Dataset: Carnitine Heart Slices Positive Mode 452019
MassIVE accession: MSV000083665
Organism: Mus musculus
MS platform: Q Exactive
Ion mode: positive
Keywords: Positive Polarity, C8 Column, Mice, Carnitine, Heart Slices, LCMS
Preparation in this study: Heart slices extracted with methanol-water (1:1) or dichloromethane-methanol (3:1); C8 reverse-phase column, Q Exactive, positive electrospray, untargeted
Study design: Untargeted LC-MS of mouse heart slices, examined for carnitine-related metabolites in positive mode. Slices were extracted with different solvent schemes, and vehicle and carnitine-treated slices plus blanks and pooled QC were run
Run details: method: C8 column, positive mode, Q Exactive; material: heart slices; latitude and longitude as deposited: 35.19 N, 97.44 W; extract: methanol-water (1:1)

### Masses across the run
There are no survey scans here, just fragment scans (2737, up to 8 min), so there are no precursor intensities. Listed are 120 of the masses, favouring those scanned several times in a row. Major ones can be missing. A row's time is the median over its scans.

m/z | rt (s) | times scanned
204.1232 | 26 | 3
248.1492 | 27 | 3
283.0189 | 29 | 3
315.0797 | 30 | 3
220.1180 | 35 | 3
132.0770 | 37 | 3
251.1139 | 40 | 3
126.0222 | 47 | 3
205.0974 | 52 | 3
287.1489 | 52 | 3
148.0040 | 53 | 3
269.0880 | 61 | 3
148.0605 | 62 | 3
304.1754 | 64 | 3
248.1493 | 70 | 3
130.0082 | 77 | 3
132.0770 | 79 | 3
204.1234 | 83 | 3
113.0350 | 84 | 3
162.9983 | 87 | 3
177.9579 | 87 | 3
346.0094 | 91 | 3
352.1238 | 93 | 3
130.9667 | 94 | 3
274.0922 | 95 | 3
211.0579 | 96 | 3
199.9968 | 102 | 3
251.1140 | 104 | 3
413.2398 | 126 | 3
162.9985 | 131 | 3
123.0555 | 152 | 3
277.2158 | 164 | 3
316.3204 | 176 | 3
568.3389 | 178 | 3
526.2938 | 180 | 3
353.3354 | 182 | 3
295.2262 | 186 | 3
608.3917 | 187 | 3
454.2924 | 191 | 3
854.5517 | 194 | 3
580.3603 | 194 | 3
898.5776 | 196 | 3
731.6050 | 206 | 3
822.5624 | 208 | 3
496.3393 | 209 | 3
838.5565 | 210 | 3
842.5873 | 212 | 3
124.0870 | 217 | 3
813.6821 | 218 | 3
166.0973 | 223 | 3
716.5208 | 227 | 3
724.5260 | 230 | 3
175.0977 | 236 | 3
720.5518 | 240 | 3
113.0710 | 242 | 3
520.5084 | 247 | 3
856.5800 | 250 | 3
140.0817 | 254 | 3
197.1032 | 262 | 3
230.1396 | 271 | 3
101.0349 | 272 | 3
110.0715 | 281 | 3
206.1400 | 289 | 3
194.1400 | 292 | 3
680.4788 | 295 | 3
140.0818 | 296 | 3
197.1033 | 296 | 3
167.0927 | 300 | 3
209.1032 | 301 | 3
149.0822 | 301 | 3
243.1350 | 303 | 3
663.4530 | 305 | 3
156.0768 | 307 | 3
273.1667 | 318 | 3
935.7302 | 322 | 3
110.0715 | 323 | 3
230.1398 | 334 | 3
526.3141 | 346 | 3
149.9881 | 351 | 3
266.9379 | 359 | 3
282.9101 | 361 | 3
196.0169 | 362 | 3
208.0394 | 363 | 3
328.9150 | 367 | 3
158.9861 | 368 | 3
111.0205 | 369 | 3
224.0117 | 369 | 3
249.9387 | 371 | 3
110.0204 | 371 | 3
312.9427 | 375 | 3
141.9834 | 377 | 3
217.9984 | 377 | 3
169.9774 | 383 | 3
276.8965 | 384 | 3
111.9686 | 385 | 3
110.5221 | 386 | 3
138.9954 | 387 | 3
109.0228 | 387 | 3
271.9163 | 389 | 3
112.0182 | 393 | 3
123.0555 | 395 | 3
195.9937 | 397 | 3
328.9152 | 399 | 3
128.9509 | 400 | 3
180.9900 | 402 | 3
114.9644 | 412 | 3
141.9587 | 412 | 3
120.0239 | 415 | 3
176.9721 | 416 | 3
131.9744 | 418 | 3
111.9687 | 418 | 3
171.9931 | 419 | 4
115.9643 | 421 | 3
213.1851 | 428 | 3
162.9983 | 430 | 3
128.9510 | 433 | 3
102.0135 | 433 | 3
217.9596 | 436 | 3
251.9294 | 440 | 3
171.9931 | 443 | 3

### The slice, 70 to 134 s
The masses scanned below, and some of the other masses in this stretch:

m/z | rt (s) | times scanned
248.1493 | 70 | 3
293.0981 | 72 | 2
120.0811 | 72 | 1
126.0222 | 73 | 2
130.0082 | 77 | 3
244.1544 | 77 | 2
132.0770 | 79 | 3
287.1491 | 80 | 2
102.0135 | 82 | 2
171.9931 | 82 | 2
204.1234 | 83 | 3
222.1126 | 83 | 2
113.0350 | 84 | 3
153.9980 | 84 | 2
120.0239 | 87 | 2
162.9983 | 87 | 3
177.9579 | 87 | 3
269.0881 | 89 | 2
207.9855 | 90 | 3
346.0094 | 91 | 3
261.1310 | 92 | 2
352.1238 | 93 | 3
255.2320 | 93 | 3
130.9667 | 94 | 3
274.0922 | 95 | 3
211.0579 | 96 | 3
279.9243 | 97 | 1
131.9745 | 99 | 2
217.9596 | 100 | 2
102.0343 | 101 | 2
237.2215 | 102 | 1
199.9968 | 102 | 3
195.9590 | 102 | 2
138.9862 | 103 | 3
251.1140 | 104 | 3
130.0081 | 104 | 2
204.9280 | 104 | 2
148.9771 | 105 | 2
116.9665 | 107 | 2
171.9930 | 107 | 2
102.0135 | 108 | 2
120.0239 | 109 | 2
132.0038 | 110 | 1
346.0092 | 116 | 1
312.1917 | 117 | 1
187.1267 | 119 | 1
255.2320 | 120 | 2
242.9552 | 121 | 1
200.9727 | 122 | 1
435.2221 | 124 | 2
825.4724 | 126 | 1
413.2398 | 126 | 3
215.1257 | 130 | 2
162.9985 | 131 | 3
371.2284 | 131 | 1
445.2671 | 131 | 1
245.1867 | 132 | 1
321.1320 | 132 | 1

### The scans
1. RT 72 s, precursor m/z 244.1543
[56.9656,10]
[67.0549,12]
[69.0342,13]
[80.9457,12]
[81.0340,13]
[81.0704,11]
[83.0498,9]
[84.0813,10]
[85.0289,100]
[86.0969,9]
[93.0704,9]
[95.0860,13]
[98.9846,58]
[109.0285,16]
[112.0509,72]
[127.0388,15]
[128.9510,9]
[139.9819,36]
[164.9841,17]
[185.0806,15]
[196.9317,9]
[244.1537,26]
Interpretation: Losses from the precursor: C3H9N to 185.0806. Tentative composition C12H22NO4+.

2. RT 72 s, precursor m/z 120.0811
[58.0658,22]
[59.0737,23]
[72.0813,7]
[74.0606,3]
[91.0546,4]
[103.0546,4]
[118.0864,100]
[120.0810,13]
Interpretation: Ion formula C8H10N+; adduct and structure open. Much of the strong signal is not assigned to this ion.

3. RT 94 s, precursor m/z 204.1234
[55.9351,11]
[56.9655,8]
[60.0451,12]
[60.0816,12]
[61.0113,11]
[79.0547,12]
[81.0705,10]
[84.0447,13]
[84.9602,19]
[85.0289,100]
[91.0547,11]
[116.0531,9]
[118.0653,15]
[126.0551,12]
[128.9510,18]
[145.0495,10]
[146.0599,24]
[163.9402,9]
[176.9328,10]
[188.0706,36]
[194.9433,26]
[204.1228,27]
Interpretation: Ion formula C9H18NO4+; adduct and structure open.

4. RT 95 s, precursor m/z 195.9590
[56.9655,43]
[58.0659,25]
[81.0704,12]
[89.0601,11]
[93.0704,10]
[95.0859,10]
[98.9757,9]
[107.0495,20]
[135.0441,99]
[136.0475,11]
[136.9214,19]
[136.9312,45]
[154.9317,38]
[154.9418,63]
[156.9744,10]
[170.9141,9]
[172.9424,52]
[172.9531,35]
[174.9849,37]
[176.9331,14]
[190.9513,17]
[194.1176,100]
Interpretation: No confident formula. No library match.

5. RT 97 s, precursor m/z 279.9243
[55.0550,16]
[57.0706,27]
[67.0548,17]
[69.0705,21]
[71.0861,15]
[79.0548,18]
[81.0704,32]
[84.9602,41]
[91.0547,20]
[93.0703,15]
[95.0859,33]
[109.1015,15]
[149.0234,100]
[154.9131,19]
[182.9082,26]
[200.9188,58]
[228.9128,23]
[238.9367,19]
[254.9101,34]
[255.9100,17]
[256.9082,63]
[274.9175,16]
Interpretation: By mass alone: 79.0548 C6H7+, 69.0705 C5H9+, 67.0548 C5H7+, 57.0706 C4H9+, 55.0550 C4H7+. No confident formula. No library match.

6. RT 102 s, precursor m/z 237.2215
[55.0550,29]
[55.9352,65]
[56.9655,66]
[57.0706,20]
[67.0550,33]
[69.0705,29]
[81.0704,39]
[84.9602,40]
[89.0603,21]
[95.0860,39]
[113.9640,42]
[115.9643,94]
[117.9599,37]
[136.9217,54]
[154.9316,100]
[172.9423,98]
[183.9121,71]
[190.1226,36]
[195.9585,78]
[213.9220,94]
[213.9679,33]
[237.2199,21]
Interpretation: By mass alone: 95.0860 C7H11+, 81.0704 C6H9+, 69.0705 C5H9+, 67.0550 C5H7+, 55.0550 C4H7+. No confident formula. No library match.

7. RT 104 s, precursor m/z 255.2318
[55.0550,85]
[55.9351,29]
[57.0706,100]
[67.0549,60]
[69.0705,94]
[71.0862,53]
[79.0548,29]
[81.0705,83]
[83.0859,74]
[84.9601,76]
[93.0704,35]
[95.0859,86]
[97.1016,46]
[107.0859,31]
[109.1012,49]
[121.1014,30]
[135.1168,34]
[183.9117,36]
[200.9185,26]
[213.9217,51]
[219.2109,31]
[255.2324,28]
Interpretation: Ion formula C16H31O2+; adduct and structure open.

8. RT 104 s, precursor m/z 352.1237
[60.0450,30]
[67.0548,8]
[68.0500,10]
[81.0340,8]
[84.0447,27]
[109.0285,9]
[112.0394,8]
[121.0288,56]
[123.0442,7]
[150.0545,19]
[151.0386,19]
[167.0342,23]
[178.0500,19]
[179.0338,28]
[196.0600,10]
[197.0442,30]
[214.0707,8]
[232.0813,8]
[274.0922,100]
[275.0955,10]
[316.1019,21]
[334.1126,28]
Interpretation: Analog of Aceneuramic acid (CC(=O)NC(C(O)CC(=O)C(=O)O)C(O)C(O)C(O)CO); mass difference +42.0106, +C2H2O. 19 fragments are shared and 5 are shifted. Likely C13H21NO10, observed as [M+H]+. The formula is firmer than the structure.

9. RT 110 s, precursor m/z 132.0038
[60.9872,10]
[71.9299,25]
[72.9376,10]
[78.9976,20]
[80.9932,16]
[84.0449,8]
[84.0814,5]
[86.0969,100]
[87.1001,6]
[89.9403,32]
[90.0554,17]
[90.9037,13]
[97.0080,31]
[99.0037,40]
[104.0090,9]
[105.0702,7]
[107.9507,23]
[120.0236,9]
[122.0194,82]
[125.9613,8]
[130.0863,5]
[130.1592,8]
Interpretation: No confident formula. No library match.

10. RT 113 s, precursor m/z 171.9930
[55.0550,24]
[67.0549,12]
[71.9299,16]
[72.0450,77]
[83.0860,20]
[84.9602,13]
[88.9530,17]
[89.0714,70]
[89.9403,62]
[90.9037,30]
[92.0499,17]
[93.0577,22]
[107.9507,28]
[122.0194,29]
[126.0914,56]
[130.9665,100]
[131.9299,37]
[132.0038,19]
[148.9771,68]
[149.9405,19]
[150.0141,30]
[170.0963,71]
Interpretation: Likely inorganic or metal-containing ion. A better scan would help confirm this.

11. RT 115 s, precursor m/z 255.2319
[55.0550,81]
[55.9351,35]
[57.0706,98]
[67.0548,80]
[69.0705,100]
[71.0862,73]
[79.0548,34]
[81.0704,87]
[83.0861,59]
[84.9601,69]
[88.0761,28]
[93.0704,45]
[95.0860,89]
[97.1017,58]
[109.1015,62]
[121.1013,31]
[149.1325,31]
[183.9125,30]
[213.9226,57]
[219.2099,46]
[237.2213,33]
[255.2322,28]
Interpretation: Ion formula C16H31O2+; adduct and structure open.

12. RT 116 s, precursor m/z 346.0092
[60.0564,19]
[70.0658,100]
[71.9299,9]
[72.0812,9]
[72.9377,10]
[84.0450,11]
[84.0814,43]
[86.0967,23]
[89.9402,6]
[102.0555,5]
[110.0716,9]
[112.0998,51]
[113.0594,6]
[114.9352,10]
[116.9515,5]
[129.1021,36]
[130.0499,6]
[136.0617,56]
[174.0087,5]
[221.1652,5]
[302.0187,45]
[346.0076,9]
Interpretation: By mass alone: 110.0716 C5H8N3+, 86.0967 C5H12N+, 84.0814 C5H10N+, 84.0450 C4H6NO+, 70.0658 C4H8N+. Possible markers: 86.0967 (leucine or isoleucine immonium), 84.0814 (lysine or pipecolate immonium), 70.0658 (proline immonium). No confident formula. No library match.

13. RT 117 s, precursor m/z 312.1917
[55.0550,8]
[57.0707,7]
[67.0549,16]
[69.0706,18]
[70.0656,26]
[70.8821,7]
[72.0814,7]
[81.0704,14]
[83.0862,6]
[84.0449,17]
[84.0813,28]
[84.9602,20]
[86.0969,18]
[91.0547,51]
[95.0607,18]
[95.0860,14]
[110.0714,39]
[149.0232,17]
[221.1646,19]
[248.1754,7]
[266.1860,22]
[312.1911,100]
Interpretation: Ion C15H26N3O4+, likely [M+H]+ of C15H25N3O4; structure open. A better scan would help confirm this.

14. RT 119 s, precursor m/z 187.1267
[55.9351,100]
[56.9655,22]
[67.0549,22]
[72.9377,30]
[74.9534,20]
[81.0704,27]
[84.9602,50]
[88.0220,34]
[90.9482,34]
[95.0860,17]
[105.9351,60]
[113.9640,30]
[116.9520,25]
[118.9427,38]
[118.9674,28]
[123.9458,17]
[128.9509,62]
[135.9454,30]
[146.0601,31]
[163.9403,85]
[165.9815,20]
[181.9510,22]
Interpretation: Tentative composition C9H19N2S+. This spectrum alone may not be enough to confirm it. Much of the strong signal is not assigned to this ion.

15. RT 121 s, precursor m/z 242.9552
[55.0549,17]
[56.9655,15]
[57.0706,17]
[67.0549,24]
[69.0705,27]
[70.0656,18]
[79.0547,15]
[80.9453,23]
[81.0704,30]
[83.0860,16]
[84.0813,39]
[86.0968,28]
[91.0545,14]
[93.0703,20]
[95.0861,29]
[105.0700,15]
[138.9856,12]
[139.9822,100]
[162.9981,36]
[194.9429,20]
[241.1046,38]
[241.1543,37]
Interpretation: Losses from the precursor: SO3 to 162.9981. No confident formula. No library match.

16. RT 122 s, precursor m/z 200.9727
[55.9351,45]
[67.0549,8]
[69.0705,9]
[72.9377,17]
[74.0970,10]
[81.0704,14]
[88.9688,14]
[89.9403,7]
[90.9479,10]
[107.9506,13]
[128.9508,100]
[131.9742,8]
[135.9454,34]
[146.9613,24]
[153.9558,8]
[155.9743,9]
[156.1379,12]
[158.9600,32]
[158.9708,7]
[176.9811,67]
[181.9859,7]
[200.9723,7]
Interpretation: Likely inorganic or metal-containing ion.

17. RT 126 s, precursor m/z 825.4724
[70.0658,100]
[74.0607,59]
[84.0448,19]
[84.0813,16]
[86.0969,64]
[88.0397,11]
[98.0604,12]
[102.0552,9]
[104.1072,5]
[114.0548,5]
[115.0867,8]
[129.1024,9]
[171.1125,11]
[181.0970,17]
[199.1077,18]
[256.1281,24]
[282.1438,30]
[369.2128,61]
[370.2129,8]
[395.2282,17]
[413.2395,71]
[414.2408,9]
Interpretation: Possibly a dimer of the ion at 413.2395. By mass alone: 86.0969 C5H12N+, 84.0813 C5H10N+, 84.0448 C4H6NO+, 74.0607 C3H8NO+, 70.0658 C4H8N+. Possible markers: 86.0969 (leucine or isoleucine immonium), 84.0813 (lysine or pipecolate immonium), 84.0448 (glutamate or glutamine fragment). No confident formula. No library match.

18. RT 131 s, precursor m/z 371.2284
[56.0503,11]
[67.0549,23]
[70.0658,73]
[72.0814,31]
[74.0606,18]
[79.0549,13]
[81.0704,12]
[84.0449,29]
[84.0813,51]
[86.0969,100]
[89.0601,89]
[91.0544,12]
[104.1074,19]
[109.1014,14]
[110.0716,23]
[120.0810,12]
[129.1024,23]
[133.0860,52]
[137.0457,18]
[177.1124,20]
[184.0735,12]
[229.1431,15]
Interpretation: By mass alone: 89.0601 C4H9O2+, 86.0969 C5H12N+, 84.0813 C5H10N+, 72.0814 C4H10N+, 70.0658 C4H8N+. Possible markers: 89.0601 (polyethylene glycol unit), 84.0813 (lysine or pipecolate immonium), 70.0658 (proline immonium). Formula candidates: C17H31N4O5+ 0.44. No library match.

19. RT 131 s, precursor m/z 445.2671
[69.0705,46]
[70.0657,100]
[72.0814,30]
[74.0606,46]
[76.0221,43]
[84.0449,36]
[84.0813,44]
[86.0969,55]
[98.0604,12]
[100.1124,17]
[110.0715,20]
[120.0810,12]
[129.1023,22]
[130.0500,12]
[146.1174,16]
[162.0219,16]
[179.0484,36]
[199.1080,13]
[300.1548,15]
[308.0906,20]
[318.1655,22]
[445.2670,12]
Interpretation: By mass alone: 86.0969 C5H12N+, 84.0813 C5H10N+, 74.0606 C3H8NO+, 70.0657 C4H8N+, 69.0705 C5H9+. Possible markers: 84.0813 (lysine or pipecolate immonium), 70.0657 (proline immonium). No confident formula. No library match.

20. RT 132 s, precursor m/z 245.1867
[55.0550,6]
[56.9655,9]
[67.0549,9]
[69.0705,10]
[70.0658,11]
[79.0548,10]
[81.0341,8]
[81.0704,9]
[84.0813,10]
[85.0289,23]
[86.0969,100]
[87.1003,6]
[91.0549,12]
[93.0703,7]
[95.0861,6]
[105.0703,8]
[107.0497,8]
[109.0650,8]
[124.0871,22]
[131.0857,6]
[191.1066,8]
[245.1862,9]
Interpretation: Ion C12H25N2O3+, likely [M+H]+ of C12H24N2O3; structure open. A better scan would help confirm this.

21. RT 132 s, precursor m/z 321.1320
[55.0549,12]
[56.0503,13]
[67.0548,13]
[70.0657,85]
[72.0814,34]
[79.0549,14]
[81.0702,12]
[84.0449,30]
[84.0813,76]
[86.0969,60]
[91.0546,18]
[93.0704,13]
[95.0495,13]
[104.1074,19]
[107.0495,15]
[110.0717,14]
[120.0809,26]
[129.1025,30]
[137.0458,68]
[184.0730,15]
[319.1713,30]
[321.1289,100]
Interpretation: By mass alone: 86.0969 C5H12N+, 84.0813 C5H10N+, 84.0449 C4H6NO+, 72.0814 C4H10N+, 70.0657 C4H8N+. Possible markers: 84.0813 (lysine or pipecolate immonium), 84.0449 (glutamate or glutamine fragment), 70.0657 (proline immonium). No confident formula. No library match.

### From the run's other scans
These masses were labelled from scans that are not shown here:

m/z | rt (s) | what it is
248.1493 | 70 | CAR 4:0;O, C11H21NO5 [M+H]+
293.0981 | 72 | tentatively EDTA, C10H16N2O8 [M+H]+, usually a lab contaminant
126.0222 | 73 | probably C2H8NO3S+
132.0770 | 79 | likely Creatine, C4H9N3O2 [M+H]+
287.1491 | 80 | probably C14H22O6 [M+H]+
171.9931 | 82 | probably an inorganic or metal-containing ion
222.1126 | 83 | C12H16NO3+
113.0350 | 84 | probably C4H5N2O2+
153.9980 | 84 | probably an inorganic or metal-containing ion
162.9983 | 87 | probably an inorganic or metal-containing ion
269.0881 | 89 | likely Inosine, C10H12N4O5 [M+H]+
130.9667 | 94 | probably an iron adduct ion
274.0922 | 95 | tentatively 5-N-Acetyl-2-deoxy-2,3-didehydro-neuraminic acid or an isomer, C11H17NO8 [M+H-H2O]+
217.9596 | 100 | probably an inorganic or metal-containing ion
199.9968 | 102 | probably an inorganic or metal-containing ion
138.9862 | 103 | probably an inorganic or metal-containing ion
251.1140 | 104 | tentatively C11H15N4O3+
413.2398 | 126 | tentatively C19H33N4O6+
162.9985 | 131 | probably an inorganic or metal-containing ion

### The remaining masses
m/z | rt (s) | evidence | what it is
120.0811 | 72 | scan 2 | probably C8H10N+ (the spectrum may be mixed)
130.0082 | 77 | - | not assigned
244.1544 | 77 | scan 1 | tentatively C12H22NO4+
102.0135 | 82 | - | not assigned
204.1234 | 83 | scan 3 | C9H18NO4+
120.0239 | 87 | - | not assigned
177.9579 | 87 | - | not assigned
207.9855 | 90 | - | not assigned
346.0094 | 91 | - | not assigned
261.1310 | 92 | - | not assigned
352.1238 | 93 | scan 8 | probably C13H21NO10 [M+H]+
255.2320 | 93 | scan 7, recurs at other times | C16H31O2+ (perhaps background, or a peak's tail)
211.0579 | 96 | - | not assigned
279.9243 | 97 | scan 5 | not assigned
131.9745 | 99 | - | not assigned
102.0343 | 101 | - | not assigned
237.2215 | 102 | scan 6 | not assigned
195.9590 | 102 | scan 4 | not assigned
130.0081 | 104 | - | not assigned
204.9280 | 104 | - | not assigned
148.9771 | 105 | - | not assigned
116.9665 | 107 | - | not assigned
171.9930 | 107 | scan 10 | probably an inorganic or metal-containing ion
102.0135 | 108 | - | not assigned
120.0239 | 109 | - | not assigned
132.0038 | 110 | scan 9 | not assigned
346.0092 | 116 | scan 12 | not assigned
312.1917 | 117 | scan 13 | probably C15H25N3O4 [M+H]+
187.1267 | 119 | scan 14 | tentatively C9H19N2S+ (the spectrum may be mixed)
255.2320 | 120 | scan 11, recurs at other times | C16H31O2+ (perhaps background, or a peak's tail)
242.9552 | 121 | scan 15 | not assigned
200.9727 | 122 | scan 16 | probably an inorganic or metal-containing ion
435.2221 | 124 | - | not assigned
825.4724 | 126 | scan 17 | not assigned
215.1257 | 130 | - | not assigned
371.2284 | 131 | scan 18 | not assigned
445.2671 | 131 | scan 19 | not assigned
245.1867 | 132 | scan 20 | probably C12H24N2O3 [M+H]+
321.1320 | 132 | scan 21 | not assigned